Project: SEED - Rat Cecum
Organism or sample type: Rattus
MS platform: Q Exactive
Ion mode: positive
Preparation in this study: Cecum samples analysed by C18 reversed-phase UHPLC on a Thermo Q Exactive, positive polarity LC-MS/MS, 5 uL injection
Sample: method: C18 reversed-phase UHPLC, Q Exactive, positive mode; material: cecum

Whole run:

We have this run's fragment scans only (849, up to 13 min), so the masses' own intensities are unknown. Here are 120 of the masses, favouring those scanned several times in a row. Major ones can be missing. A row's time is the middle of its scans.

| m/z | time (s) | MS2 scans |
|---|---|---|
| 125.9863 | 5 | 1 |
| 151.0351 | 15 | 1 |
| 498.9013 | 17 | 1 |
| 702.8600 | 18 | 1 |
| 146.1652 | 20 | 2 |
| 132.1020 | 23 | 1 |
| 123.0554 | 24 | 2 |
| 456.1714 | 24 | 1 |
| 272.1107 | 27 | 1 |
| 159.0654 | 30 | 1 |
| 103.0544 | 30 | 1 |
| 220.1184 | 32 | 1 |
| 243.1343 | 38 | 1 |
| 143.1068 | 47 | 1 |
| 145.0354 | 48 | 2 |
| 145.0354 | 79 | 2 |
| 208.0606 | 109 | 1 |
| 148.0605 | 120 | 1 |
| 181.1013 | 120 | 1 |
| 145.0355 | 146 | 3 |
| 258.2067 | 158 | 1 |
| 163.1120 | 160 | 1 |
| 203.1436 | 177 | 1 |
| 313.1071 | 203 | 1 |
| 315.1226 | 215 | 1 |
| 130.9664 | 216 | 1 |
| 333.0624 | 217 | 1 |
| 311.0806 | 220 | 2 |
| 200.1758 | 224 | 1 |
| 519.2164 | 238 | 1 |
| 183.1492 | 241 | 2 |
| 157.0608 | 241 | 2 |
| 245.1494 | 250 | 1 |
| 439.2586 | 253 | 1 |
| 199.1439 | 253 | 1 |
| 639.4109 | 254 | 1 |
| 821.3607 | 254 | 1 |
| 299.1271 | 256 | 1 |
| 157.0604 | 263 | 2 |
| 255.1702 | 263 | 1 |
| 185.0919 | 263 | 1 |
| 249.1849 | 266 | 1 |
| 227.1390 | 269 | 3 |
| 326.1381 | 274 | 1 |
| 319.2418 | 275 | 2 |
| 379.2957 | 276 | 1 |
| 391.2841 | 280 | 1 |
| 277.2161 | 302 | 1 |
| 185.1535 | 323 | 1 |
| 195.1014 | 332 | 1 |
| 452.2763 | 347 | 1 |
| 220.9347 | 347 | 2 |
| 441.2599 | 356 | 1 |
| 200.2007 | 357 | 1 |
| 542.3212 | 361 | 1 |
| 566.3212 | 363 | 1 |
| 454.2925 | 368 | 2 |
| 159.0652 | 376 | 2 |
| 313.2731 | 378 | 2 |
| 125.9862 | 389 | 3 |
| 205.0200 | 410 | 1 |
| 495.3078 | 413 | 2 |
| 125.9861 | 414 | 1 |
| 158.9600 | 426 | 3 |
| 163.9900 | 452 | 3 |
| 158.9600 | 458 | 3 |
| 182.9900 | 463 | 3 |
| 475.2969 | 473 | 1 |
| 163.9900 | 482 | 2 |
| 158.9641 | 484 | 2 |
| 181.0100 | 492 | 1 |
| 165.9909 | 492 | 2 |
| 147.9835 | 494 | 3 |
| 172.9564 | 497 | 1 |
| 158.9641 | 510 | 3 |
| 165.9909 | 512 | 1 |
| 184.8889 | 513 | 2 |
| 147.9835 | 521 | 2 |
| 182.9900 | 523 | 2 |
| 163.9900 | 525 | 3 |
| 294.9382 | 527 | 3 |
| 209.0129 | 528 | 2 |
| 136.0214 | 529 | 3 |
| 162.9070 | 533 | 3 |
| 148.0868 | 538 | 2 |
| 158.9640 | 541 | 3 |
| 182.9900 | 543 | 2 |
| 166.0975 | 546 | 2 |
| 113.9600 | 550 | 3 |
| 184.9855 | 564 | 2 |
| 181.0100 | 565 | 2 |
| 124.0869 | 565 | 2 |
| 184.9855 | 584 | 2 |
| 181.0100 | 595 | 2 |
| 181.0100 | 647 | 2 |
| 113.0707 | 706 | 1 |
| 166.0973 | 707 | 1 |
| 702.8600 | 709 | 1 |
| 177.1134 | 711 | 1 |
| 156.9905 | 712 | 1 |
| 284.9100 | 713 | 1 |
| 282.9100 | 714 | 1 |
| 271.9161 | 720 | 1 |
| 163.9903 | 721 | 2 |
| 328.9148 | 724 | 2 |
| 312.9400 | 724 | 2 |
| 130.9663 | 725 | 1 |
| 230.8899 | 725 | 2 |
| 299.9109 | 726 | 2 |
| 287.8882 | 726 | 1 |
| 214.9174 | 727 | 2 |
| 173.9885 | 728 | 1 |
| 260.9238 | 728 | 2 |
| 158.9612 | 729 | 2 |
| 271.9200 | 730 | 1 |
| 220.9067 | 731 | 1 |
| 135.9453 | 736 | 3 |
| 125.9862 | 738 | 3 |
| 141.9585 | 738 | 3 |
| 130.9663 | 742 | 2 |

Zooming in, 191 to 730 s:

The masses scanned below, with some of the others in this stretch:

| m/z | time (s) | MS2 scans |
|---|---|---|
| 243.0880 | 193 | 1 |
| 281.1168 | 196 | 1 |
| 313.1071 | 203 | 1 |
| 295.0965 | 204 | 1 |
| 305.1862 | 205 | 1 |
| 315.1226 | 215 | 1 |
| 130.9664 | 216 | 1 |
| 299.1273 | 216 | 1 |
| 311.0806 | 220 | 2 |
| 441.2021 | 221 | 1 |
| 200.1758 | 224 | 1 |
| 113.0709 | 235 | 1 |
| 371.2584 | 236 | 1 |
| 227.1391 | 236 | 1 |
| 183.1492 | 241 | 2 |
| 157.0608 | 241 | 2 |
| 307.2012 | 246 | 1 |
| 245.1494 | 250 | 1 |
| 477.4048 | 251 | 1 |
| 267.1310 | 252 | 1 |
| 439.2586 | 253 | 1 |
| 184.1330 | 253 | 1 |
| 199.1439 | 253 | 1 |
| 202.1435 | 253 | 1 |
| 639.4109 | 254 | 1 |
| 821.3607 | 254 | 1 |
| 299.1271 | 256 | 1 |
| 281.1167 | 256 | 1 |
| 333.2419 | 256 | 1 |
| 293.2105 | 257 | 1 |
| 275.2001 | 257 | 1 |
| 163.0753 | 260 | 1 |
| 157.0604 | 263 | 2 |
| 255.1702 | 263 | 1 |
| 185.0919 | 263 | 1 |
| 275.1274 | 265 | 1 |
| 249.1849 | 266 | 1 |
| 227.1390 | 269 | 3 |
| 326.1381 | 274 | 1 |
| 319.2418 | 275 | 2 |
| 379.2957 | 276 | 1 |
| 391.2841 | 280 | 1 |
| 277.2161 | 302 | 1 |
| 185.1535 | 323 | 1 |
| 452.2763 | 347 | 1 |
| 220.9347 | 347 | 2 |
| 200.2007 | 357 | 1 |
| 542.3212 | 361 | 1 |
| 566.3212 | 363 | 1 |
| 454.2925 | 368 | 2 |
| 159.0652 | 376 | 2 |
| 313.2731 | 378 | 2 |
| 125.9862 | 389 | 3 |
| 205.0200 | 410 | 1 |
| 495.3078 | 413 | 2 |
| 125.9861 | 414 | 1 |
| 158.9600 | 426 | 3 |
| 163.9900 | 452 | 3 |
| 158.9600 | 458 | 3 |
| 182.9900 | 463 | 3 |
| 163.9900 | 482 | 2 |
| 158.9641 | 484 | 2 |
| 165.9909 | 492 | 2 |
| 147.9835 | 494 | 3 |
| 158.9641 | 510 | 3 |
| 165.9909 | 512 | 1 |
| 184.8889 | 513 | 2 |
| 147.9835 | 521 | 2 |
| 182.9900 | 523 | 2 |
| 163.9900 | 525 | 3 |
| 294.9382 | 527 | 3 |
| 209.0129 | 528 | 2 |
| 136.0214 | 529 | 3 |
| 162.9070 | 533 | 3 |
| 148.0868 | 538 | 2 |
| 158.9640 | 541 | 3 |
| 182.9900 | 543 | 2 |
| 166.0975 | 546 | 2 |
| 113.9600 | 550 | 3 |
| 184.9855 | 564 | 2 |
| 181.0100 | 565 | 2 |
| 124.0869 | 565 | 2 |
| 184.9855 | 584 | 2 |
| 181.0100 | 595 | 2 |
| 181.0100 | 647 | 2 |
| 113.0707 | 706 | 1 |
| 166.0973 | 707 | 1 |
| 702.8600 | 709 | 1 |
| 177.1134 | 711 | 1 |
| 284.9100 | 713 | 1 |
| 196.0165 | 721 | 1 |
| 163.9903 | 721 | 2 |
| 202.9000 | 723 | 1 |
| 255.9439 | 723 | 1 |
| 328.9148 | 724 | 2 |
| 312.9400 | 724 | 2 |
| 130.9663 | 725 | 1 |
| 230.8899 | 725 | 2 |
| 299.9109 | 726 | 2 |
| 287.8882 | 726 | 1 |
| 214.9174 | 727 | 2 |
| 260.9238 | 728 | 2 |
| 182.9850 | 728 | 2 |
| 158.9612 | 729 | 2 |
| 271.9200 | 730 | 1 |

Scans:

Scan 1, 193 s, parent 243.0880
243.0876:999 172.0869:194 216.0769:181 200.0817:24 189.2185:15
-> lumichrome, Cc1cc2nc3[nH]c(=O)[nH]c(=O)c3nc2cc1C; C12H10N4O2, [M+H]+. No standard was run. Likely class: Pteridines and derivatives.
Ranked candidates for C12H10N4O2 [M+H]+:
- lumichrome, Cc1cc2nc3[nH]c(=O)[nH]c(=O)c3nc2cc1C: 94%
- none of these: 6%
Assigned peaks:
- 172.0869: C10H10N3+ (C2HNO2 lost)
- 200.0817: C11H10N3O+ (HNCO lost)
- 216.0769: C11H10N3O2+ (HCN lost)
- 243.0876: C12H11N4O2+ (precursor)

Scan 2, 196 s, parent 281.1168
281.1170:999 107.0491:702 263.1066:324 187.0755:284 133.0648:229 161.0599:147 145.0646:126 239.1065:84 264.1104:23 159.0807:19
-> Ion formula C18H17O3+; adduct and structure open.
Assigned peaks:
- 107.0491: C7H7O+
- 133.0648: C9H9O+
- 145.0646: C10H9O+
- 161.0599: C10H9O2+
- 187.0755: C12H11O2+ (C6H6O lost)
- 239.1065: C16H15O2+ (C2H2O lost)
- 263.1066: C18H15O2+ (H2O lost)
- 281.1170: C18H17O3+ (precursor)

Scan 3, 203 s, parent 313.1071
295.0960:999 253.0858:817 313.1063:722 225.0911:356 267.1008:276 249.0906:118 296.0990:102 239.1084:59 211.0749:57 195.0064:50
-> C18H17O5+; most likely C18H16O5 as [M+H]+. No structure assigned.
Assigned peaks:
- 211.0749: C14H11O2+
- 225.0911: C15H13O2+ (C3H4O3 lost)
- 249.0906: C17H13O2+ (CH2O2 + H2O lost)
- 253.0858: C16H13O3+ (C2H4O2 lost)
- 267.1008: C17H15O3+ (CH2O2 lost)
- 295.0960: C18H15O4+ (H2O lost)
- 313.1063: C18H17O5+ (precursor)

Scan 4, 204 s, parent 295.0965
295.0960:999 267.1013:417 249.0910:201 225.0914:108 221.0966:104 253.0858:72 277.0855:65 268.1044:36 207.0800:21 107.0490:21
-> Comes out with scan 3, and together they fit one molecule, C18H16O5, as [M+H]+ there and [M+H-H2O]+ here. So this ion is probably C18H15O4+.
Assigned peaks:
- 107.0490: C7H7O+
- 207.0800: C15H11O+ (C3H4O3 lost)
- 221.0966: C16H13O+ (C2H2O3 lost)
- 225.0914: C15H13O2+ (C3H2O2 lost)
- 249.0910: C17H13O2+ (CH2O2 lost)
- 253.0858: C16H13O3+ (C2H2O lost)
- 267.1013: C17H15O3+ (CO lost)
- 277.0855: C18H13O3+ (H2O lost)
- 295.0960: C18H15O4+ (precursor)

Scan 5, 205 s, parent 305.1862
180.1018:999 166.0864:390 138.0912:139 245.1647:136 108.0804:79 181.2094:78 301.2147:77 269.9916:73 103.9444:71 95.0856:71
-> Ion formula C17H25N2O3+; adduct and structure open.
Assigned peaks:
- 95.0856: C7H11+
- 108.0804: C7H10N+
- 138.0912: C8H12NO+
- 166.0864: C9H12NO2+
- 180.1018: C10H14NO2+
- 245.1647: C15H21N2O+ (C2H4O2 lost)

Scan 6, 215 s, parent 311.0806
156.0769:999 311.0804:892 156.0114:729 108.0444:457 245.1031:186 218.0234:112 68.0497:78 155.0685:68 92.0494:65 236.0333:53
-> Putatively Sulfadimethoxine (C12H14N4O4S, [M+H]+): COc1cc(NS(=O)(=O)c2ccc(N)cc2)nc(OC)n1 Stereochemistry is not determined. (Benzenoids / Benzene and substituted derivatives).
Assigned peaks:
- 92.0494: C6H6N+
- 108.0444: C6H6NO+
- 156.0114: C6H6NO2S+
- 156.0769: C6H10N3O2+
- 218.0234: C6H8N3O4S+ (C6H7N lost)
- 245.1031: C12H13N4O2+ (H2O2S lost)
- 311.0804: C12H15N4O4S+ (precursor)

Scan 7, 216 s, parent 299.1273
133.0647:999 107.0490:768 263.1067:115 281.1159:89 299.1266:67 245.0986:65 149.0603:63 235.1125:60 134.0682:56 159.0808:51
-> Enterolactone, C18H18O4, [M+H]+, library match (level 2). SMILES C(c1cccc(O)c1)C1COC(=O)C1Cc1cccc(O)c1. Compound class: Lignans, neolignans and related compounds / Furanoid lignans.
Assigned peaks:
- 107.0490: C7H7O+
- 133.0647: C9H9O+
- 149.0603: C9H9O2+
- 159.0808: C11H11O+
- 235.1125: C17H15O+ (CH2O2 + H2O lost)
- 263.1067: C18H15O2+ (2 H2O lost)
- 299.1266: C18H19O4+ (precursor)

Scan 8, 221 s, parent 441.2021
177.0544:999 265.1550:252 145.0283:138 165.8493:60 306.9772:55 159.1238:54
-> Diferuloyl putrescine, COc1cc(C=CC(=O)NCCCCNC(=O)C=Cc2ccc(O)c(OC)c2)ccc1O; C24H28N2O6, [M+H]+. No standard was run. Likely class: Cinnamic acids and derivatives.
Ranked candidates for C24H28N2O6 [M+H]+:
- Diferuloyl putrescine, COc1cc(C=CC(=O)NCCCCNC(=O)C=Cc2ccc(O)c(OC)c2)ccc1O: 93%
- none of these: 7%
Assigned peaks:
- 145.0283: C9H5O2+
- 177.0544: C10H9O3+ feruloyl acylium
- 265.1550: C14H21N2O3+

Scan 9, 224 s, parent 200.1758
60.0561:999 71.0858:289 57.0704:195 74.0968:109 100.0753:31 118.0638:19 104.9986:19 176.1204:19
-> C10H22N3O+; most likely C10H21N3O as [M+H]+. No structure assigned.
Ranked candidates for C10H21N3O [M+H]+:
- N-(diaminomethylidene)nonanamide, CCCCCCCCC(=O)N=C(N)N (in silico): 10%
- none of these: 90%
Assigned peaks:
- 57.0704: C4H9+
- 71.0858: C5H11+
- 74.0968: C4H12N+

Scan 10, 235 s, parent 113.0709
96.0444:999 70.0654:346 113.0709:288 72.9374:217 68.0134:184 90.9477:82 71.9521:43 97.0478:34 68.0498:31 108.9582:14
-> Ion formula C5H9N2O+; adduct and structure open.
Assigned peaks:
- 68.0134: C3H2NO+ (C2H7N lost)
- 70.0654: C4H8N+ (HNCO lost)
- 96.0444: C5H6NO+ (NH3 lost)
- 113.0709: C5H9N2O+ (precursor)

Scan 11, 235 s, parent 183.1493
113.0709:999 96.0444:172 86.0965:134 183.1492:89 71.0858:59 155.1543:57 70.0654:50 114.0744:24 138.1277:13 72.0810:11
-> Ion formula C10H19N2O+; adduct and structure open.
Assigned peaks:
- 70.0654: C4H8N+
- 71.0858: C5H11+
- 86.0965: C5H12N+ (C5H7NO lost)
- 96.0444: C5H6NO+ (C5H13N lost)
- 113.0709: C5H9N2O+ (C5H10 lost)
- 155.1543: C9H19N2+ (CO lost)
- 183.1492: C10H19N2O+ (precursor)

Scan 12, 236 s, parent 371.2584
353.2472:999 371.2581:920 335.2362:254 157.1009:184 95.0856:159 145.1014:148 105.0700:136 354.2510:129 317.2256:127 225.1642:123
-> Level 3: related to the [M+H-2H2O]+ ion of Muricholic acid, CC(CCC(=O)O)C1CCC2C3C(O)C(O)C4CC(O)CCC4(C)C3CCC12C, with -H2 (-2.0157 Da). 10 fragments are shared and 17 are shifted. That gives C24H35O3+. The formula is firmer than the structure.
Assigned peaks:
- 95.0856: C7H11+
- 105.0700: C8H9+
- 145.1014: C11H13+
- 157.1009: C12H13+
- 225.1642: C17H21+
- 317.2256: C24H29+ (3 H2O lost)
- 335.2362: C24H31O+ (2 H2O lost)
- 353.2472: C24H33O2+ (H2O lost)
- 371.2581: C24H35O3+ (precursor)

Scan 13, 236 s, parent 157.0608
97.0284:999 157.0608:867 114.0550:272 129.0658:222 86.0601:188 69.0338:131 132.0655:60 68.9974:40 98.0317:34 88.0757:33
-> Ion formula C6H9N2O3+; adduct and structure open. Likely class: Diazines. Possibly formed in the source.
Assigned peaks:
- 68.9974: C3HO2+ (C3H8N2O lost)
- 69.0338: C4H5O+ (C2H4N2O2 lost)
- 86.0601: C4H8NO+ (C2HNO2 lost)
- 97.0284: C5H5O2+ (CH4N2O lost)
- 114.0550: C5H8NO2+ (HNCO lost)
- 129.0658: C5H9N2O2+ (CO lost)
- 157.0608: C6H9N2O3+ (precursor)

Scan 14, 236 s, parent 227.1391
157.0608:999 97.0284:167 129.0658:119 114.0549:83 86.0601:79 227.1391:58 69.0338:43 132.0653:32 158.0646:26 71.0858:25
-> C11H19N2O3+; most likely C11H18N2O3 as [M+H]+. No structure assigned. Likely class: Azolidines.
Assigned peaks:
- 69.0338: C4H5O+
- 86.0601: C4H8NO+
- 97.0284: C5H5O2+
- 114.0549: C5H8NO2+
- 129.0658: C5H9N2O2+ (C6H10O lost)
- 157.0608: C6H9N2O3+ (C5H10 lost)
- 227.1391: C11H19N2O3+ (precursor)

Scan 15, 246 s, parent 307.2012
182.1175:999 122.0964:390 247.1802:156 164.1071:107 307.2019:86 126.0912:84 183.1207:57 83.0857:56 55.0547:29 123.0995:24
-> Tentative composition C17H27N2O3+.
Assigned peaks:
- 83.0857: C6H11+
- 122.0964: C8H12N+
- 126.0912: C7H12NO+
- 164.1071: C10H14NO+
- 182.1175: C10H16NO2+
- 247.1802: C15H23N2O+ (C2H4O2 lost)
- 307.2019: C17H27N2O3+ (precursor)

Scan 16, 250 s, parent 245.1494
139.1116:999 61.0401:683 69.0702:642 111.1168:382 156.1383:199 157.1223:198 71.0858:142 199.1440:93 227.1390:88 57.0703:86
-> [M+H]+ of C11H20N2O4; best candidate, uncertain: 2-(carbamoylcarbamoyl)-2-ethyl-3-methylhexanoic acid, CCCC(C)C(CC)(C(=O)O)C(=O)NC(N)=O. Likely class: Carboxylic acids and derivatives.
Ranked candidates for C11H20N2O4 [M+H]+:
- 2-(carbamoylcarbamoyl)-2-ethyl-3-methylhexanoic acid, CCCC(C)C(CC)(C(=O)O)C(=O)NC(N)=O: 67%
- none of these: 33%
Assigned peaks:
- 57.0703: C4H9+
- 69.0702: C5H9+
- 71.0858: C5H11+
- 111.1168: C8H15+
- 139.1116: C9H15O+
- 156.1383: C9H18NO+ (C2H3NO3 lost)
- 157.1223: C9H17O2+ (C2H4N2O2 lost)
- 199.1440: C10H19N2O2+ (CH2O2 lost)
- 227.1390: C11H19N2O3+ (H2O lost)

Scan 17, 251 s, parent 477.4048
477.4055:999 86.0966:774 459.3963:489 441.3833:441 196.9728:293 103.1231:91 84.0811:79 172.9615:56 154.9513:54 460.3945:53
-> C29H53N2O3+; most likely C29H52N2O3 as [M+H]+. No structure assigned. Likely class: Steroids and steroid derivatives.
Ranked candidates for C29H52N2O3 [M+H]+:
- CC(CCC(=O)NCCCCCN)C1CCC2C3CC(O)C4CC(O)CCC4(C)C3CCC12C (in silico): 14%
- none of these: 86%
Assigned peaks:
- 84.0811: C5H10N+
- 86.0966: C5H12N+
- 103.1231: C5H15N2+
- 441.3833: C29H49N2O+ (2 H2O lost)
- 459.3963: C29H51N2O2+ (H2O lost)
- 477.4055: C29H53N2O3+ (precursor)

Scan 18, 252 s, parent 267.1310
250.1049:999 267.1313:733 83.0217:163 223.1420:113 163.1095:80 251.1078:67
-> Elutes with scan 16, and the two masses fit one molecule, C11H20N2O4, as [M+H]+ there and [M+Na]+ here. That would make the ion C11H20N2NaO4+.
Ranked candidates for C11H20N2O4 [M+Na]+:
- 2-(carbamoylcarbamoyl)-2-ethyl-3-methylhexanoic acid, CCCC(C)C(CC)(C(=O)O)C(=O)NC(N)=O: 25%
- none of these: 75%
Assigned peaks:
- 163.1095: C9H16NaO+
- 223.1420: C10H20N2NaO2+ (CO2 lost)
- 250.1049: C11H17NNaO4+ (NH3 lost)
- 267.1313: C11H20N2NaO4+ (precursor)

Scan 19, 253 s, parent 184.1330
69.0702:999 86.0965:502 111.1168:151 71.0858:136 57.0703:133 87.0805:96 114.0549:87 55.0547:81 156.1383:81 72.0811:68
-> Ion formula C10H18NO2+; adduct and structure open.
Assigned peaks:
- 55.0547: C4H7+
- 57.0703: C4H9+
- 69.0702: C5H9+
- 71.0858: C5H11+
- 72.0811: C4H10N+
- 86.0965: C5H12N+ (C5H6O2 lost)
- 87.0805: C5H11O+ (C5H7NO lost)
- 111.1168: C8H15+ (C2H3NO2 lost)
- 114.0549: C5H8NO2+ (C5H10 lost)
- 156.1383: C9H18NO+ (CO lost)

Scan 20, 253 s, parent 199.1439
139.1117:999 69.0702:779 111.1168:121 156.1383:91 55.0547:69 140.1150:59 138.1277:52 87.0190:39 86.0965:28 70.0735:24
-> Ion formula C10H19N2O2+; adduct and structure open.
Assigned peaks:
- 55.0547: C4H7+
- 69.0702: C5H9+
- 111.1168: C8H15+ (C2H4N2O2 lost)
- 138.1277: C9H16N+ (CH3NO2 lost)
- 139.1117: C9H15O+ (CH4N2O lost)
- 156.1383: C9H18NO+ (HNCO lost)

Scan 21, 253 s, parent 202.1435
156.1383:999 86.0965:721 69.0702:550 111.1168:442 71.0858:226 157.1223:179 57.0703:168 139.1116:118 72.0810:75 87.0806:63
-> C10H20NO3+; most likely C10H19NO3 as [M+H]+. No structure assigned.
Assigned peaks:
- 57.0703: C4H9+
- 69.0702: C5H9+
- 71.0858: C5H11+
- 72.0810: C4H10N+
- 86.0965: C5H12N+
- 87.0806: C5H11O+
- 111.1168: C8H15+ (C2H5NO3 lost)
- 139.1116: C9H15O+ (CH5NO2 lost)
- 156.1383: C9H18NO+ (CH2O2 lost)
- 157.1223: C9H17O2+ (CH3NO lost)

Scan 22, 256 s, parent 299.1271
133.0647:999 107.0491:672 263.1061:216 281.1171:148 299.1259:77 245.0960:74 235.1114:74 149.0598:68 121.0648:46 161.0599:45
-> Enterolactone, C18H18O4, [M+H]+, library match (level 2). SMILES O=C1OCC(Cc2cccc(O)c2)C1Cc1cccc(O)c1. Belongs to Lignans, neolignans and related compounds / Furanoid lignans.
Assigned peaks:
- 107.0491: C7H7O+
- 121.0648: C8H9O+
- 133.0647: C9H9O+
- 149.0598: C9H9O2+
- 161.0599: C10H9O2+
- 235.1114: C17H15O+ (CH2O2 + H2O lost)
- 245.0960: C18H13O+ (3 H2O lost)
- 263.1061: C18H15O2+ (2 H2O lost)
- 281.1171: C18H17O3+ (H2O lost)
- 299.1259: C18H19O4+ (precursor)

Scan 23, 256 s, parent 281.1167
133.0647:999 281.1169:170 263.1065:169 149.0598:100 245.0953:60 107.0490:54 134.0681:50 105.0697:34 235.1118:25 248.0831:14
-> Comes out with scan 22, and together they fit one molecule, C18H18O4, as [M+H]+ there and [M+H-H2O]+ here. So this ion is probably C18H17O3+.
Assigned peaks:
- 107.0490: C7H7O+
- 133.0647: C9H9O+
- 149.0598: C9H9O2+
- 245.0953: C18H13O+ (2 H2O lost)
- 263.1065: C18H15O2+ (H2O lost)
- 281.1169: C18H17O3+ (precursor)

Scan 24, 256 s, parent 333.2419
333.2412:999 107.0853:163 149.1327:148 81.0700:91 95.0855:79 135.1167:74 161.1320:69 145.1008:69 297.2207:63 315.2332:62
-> C21H33O3+; most likely C21H32O3 as [M+H]+. No structure assigned.
Ranked candidates:
- Tetrahydrodeoxycortisol, CC12CCC(O)CC1CCC1C2CCC2(C)C1CCC2(O)C(=O)CO as [M+H-H2O]+: 11%
- CC12CC(=O)C3C(CCC4CCCCC43C)C1CCC2C(=O)CO as [M+H]+: 8%
- CC12CCCC1C1CCC3CC(CC(=O)O)CC(=O)C3(C)C1CC2 as [M+H]+: 8%
- Alfaxalone, CC(=O)C1CCC2C3CCC4CC(O)CCC4(C)C3C(=O)CC12C as [M+H]+: 5%
- none of these: 68%
Assigned peaks:
- 81.0700: C6H9+
- 95.0855: C7H11+
- 107.0853: C8H11+
- 135.1167: C10H15+
- 145.1008: C11H13+
- 149.1327: C11H17+
- 161.1320: C12H17+
- 297.2207: C21H29O+ (2 H2O lost)
- 315.2332: C21H31O2+ (H2O lost)
- 333.2412: C21H33O3+ (precursor)

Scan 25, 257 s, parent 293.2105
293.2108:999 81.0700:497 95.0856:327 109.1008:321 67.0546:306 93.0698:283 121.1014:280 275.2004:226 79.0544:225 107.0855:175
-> Ion formula C18H29O3+; adduct and structure open. Likely class: Fatty Acyls.
Assigned peaks:
- 67.0546: C5H7+
- 79.0544: C6H7+
- 81.0700: C6H9+
- 93.0698: C7H9+
- 95.0856: C7H11+
- 107.0855: C8H11+
- 109.1008: C8H13+
- 121.1014: C9H13+
- 275.2004: C18H27O2+ (H2O lost)
- 293.2108: C18H29O3+ (precursor)

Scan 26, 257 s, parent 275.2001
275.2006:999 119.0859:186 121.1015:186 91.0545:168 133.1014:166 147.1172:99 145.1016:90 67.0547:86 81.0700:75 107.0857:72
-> Ion formula C18H27O2+; adduct and structure open. Likely class: Fatty Acyls.
Assigned peaks:
- 67.0547: C5H7+
- 81.0700: C6H9+
- 91.0545: C7H7+
- 107.0857: C8H11+
- 119.0859: C9H11+
- 121.1015: C9H13+
- 133.1014: C10H13+
- 145.1016: C11H13+
- 147.1172: C11H15+
- 275.2006: C18H27O2+ (precursor)

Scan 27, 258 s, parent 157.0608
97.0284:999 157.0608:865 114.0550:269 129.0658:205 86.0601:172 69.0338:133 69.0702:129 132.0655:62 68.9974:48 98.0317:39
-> Ion formula C6H9N2O3+; adduct and structure open. Likely class: Diazines. Possibly formed in the source.
Assigned peaks:
- 68.9974: C3HO2+ (C3H8N2O lost)
- 69.0338: C4H5O+ (C2H4N2O2 lost)
- 69.0702: C5H9+ (CN2O3 lost)
- 86.0601: C4H8NO+ (C2HNO2 lost)
- 97.0284: C5H5O2+ (CH4N2O lost)
- 114.0550: C5H8NO2+ (HNCO lost)
- 129.0658: C5H9N2O2+ (CO lost)
- 157.0608: C6H9N2O3+ (precursor)

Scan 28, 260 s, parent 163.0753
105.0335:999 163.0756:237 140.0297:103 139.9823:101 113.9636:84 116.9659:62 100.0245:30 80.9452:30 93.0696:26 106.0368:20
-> Ion formula C10H11O2+; adduct and structure open.
Ranked candidates:
- 3-hydroxypropyl benzoate, O=C(OCCCO)c1ccccc1 as [M+H-H2O]+: 5%
- Benzoylacetone, CC(=O)CC(=O)c1ccccc1 as [M+H]+: 5%
- Allyl benzoate, C=CCOC(=O)c1ccccc1 as [M+H]+: 4%
- none of these: 86%
Assigned peaks:
- 105.0335: C7H5O+ (C3H6O lost)
- 163.0756: C10H11O2+ (precursor)

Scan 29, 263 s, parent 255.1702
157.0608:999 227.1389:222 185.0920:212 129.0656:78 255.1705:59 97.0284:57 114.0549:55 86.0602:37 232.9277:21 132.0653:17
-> C13H23N2O3+; most likely C13H22N2O3 as [M+H]+. No structure assigned. Likely class: Diazines.
Ranked candidates for C13H22N2O3 [M+H]+:
- 1,5-diethyl-5-pentan-2-yl-1,3-diazinane-2,4,6-trione, CCCC(C)C1(CC)C(=O)NC(=O)N(CC)C1=O: 13%
- 5,5-diethyl-1-pentan-3-yl-1,3-diazinane-2,4,6-trione, CCC(CC)N1C(=O)NC(=O)C(CC)(CC)C1=O: 4%
- none of these: 83%
Assigned peaks:
- 97.0284: C5H5O2+
- 114.0549: C5H8NO2+
- 129.0656: C5H9N2O2+
- 157.0608: C6H9N2O3+ (C7H14 lost)
- 185.0920: C8H13N2O3+ (C5H10 lost)
- 227.1389: C11H19N2O3+ (C2H4 lost)
- 255.1705: C13H23N2O3+ (precursor)

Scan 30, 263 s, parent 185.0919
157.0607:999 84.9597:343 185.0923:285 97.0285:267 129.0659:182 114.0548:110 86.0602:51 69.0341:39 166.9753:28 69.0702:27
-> C8H13N2O3+; most likely C8H12N2O3 as [M+H]+. No structure assigned.
Ranked candidates for C8H12N2O3 [M+H]+:
- barbital, CCC1(CC)C(=O)NC(=O)NC1=O: 39%
- 1,5-diethyl-1,3-diazinane-2,4,6-trione, CCC1C(=O)NC(=O)N(CC)C1=O: 4%
- 6-ethoxy-5,5-dimethylpyrimidine-2,4-dione, CCOC1=NC(=O)NC(=O)C1(C)C: 3%
- none of these: 54%
Assigned peaks:
- 86.0602: C4H8NO+ (C4H5NO2 lost)
- 97.0285: C5H5O2+ (C3H8N2O lost)
- 114.0548: C5H8NO2+ (C3H5NO lost)
- 129.0659: C5H9N2O2+ (C3H4O lost)
- 157.0607: C6H9N2O3+ (C2H4 lost)
- 185.0923: C8H13N2O3+ (precursor)

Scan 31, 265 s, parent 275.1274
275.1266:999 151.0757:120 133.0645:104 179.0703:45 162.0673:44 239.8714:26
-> Ion formula C16H19O4+; adduct and structure open.
Assigned peaks:
- 133.0645: C9H9O+
- 151.0757: C9H11O2+
- 162.0673: C10H10O2+•
- 179.0703: C10H11O3+ (C6H8O lost)
- 275.1266: C16H19O4+ (precursor)

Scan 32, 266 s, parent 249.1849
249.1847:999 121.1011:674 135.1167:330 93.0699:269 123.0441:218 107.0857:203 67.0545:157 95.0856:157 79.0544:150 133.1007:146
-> Ion formula C16H25O2+; adduct and structure open.
Assigned peaks:
- 67.0545: C5H7+
- 79.0544: C6H7+
- 93.0699: C7H9+
- 95.0856: C7H11+
- 107.0857: C8H11+
- 121.1011: C9H13+
- 123.0441: C7H7O2+
- 133.1007: C10H13+
- 135.1167: C10H15+
- 249.1847: C16H25O2+ (precursor)

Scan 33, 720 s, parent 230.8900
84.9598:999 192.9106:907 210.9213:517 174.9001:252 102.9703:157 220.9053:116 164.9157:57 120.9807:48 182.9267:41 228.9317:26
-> Reads as inorganic or metal-containing ion.

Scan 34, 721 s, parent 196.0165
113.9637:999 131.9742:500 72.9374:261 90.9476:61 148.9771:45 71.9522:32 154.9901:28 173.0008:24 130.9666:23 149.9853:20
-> Reads as inorganic or metal-containing ion.

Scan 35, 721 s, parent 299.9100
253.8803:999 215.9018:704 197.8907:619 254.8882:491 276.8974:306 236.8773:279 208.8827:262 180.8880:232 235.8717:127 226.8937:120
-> Reads as inorganic or metal-containing ion.

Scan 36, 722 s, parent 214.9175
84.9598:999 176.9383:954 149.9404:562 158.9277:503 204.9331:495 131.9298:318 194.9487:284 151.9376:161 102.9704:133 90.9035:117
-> Reads as inorganic or metal-containing ion.

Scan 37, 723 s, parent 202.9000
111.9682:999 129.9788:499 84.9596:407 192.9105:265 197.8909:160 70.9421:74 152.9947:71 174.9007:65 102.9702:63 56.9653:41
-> Reads as inorganic or metal-containing ion.

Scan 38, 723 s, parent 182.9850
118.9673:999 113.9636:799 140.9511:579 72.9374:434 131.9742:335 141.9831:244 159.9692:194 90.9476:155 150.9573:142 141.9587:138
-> Reads as inorganic or metal-containing ion.

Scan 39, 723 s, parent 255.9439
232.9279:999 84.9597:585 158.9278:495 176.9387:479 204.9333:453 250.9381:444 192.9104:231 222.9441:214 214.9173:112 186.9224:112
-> Reads as inorganic or metal-containing ion.

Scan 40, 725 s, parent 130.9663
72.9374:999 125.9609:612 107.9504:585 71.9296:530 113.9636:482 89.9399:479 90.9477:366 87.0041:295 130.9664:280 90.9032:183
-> Reads as inorganic or metal-containing ion.

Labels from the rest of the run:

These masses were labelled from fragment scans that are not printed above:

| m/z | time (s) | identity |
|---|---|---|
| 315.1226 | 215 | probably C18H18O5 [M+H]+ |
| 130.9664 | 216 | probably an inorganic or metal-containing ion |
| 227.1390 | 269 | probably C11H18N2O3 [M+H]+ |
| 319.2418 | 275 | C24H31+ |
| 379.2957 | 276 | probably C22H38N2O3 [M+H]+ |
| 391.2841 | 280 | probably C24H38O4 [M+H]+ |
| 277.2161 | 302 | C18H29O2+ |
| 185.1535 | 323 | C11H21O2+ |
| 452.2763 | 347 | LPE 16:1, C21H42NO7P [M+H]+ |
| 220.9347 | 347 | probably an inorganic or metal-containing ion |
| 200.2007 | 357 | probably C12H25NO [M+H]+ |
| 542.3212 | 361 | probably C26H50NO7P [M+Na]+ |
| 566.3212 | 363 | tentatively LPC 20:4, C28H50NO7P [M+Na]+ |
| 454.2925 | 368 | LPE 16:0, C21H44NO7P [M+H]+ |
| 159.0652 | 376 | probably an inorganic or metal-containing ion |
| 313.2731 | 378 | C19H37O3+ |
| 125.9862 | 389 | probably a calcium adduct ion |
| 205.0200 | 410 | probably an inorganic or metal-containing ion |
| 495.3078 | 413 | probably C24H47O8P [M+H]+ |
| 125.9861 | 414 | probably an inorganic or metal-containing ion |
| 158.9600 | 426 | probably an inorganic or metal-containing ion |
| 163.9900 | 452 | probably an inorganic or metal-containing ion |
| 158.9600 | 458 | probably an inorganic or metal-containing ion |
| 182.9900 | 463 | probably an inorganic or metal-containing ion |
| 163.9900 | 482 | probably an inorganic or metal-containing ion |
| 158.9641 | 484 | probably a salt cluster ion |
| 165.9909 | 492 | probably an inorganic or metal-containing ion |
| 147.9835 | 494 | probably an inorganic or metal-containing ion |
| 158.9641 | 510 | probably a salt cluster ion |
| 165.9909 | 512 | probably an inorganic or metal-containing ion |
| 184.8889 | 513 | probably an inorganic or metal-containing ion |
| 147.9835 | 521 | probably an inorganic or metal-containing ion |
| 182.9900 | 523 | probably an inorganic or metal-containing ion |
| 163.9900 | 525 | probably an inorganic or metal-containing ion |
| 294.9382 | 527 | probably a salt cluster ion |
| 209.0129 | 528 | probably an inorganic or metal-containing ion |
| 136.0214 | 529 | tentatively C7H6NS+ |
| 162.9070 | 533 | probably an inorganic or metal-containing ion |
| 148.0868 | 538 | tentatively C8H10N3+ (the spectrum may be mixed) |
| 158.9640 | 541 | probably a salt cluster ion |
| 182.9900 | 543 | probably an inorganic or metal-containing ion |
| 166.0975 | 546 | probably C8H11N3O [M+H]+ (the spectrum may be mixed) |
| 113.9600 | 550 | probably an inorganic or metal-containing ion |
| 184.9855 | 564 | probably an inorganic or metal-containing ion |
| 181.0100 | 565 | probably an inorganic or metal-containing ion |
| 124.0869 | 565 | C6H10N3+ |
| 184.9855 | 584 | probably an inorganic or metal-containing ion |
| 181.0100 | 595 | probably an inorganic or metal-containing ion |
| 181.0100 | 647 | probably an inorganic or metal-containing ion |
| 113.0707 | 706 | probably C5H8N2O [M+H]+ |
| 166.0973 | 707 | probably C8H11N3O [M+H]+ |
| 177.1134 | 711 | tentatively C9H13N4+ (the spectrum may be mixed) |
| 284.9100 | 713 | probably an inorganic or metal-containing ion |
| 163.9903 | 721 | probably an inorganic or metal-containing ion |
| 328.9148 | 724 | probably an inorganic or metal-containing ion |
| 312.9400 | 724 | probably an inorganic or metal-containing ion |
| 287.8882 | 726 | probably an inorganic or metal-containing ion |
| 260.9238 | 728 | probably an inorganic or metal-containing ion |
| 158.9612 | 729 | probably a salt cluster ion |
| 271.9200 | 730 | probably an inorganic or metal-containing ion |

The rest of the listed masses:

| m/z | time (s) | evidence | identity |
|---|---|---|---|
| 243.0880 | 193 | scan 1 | lumichrome, C12H10N4O2 [M+H]+ |
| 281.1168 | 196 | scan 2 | C18H17O3+ |
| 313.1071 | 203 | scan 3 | probably C18H16O5 [M+H]+ |
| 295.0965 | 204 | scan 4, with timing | probably [M+H-H2O]+ of the molecule that gives 313.1071 (C18H16O5) |
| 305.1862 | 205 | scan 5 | C17H25N2O3+ |
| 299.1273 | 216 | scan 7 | putatively Enterolactone, C18H18O4 [M+H]+ |
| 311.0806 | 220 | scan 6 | putatively Sulfadimethoxine, C12H14N4O4S [M+H]+, often an added standard |
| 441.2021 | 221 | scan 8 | Diferuloyl putrescine, C24H28N2O6 [M+H]+ |
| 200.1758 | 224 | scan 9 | probably C10H21N3O [M+H]+ |
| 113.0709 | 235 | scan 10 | C5H9N2O+ |
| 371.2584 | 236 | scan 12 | C24H35O3+ |
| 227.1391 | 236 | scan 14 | probably C11H18N2O3 [M+H]+ |
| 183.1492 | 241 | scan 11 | C10H19N2O+ |
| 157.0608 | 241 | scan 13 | C6H9N2O3+ |
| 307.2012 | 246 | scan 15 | tentatively C17H27N2O3+ |
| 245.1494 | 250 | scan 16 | tentatively 2-(carbamoylcarbamoyl)-2-ethyl-3-methylhexanoic acid, C11H20N2O4 [M+H]+ |
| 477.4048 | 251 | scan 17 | probably C29H52N2O3 [M+H]+ |
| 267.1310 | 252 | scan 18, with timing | probably [M+Na]+ of the molecule that gives 245.1494 (C11H20N2O4) |
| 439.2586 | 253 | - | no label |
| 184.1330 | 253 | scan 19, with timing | probably [M+H-H2O]+ of the molecule that gives 202.1435 (C10H19NO3) |
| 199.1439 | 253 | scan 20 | C10H19N2O2+ |
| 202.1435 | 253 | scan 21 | probably C10H19NO3 [M+H]+ |
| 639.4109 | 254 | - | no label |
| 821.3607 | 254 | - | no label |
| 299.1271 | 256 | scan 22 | putatively Enterolactone, C18H18O4 [M+H]+ |
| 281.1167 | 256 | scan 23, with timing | probably [M+H-H2O]+ of the molecule that gives 299.1271 (putatively Enterolactone) |
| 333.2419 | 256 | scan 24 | probably C21H32O3 [M+H]+ |
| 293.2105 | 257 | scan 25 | C18H29O3+ |
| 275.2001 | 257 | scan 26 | C18H27O2+ |
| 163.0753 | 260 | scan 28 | C10H11O2+ |
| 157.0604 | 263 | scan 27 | C6H9N2O3+ |
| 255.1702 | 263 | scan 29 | probably C13H22N2O3 [M+H]+ |
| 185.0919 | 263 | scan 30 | probably C8H12N2O3 [M+H]+ |
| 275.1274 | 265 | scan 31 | C16H19O4+ |
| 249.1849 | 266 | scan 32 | C16H25O2+ |
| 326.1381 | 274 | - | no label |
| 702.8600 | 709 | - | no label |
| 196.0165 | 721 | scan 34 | probably an inorganic or metal-containing ion |
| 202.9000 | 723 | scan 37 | probably an inorganic or metal-containing ion |
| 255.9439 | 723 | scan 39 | probably an inorganic or metal-containing ion |
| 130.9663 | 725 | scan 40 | probably an inorganic or metal-containing ion |
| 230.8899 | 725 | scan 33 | probably an inorganic or metal-containing ion |
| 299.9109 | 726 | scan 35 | probably an inorganic or metal-containing ion |
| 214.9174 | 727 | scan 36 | probably an inorganic or metal-containing ion |
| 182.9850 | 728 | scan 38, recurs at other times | probably an inorganic or metal-containing ion (perhaps background, or a peak's tail) |

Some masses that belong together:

- At 203 s, 2 masses probably come from one molecule, C18H16O5: 313.1071 [M+H]+ and 295.0965 [M+H-H2O]+.
- At 250 s, 2 masses probably come from one molecule, tentatively 2-(carbamoylcarbamoyl)-2-ethyl-3-methylhexanoic acid (C11H20N2O4): 245.1494 [M+H]+ and 267.1310 [M+Na]+.
- At 253 s, 2 masses probably come from one molecule, C10H19NO3: 202.1435 [M+H]+ and 184.1330 [M+H-H2O]+.
- At 256 s, 2 masses probably come from one molecule, putatively Enterolactone (C18H18O4): 299.1271 [M+H]+ and 281.1167 [M+H-H2O]+.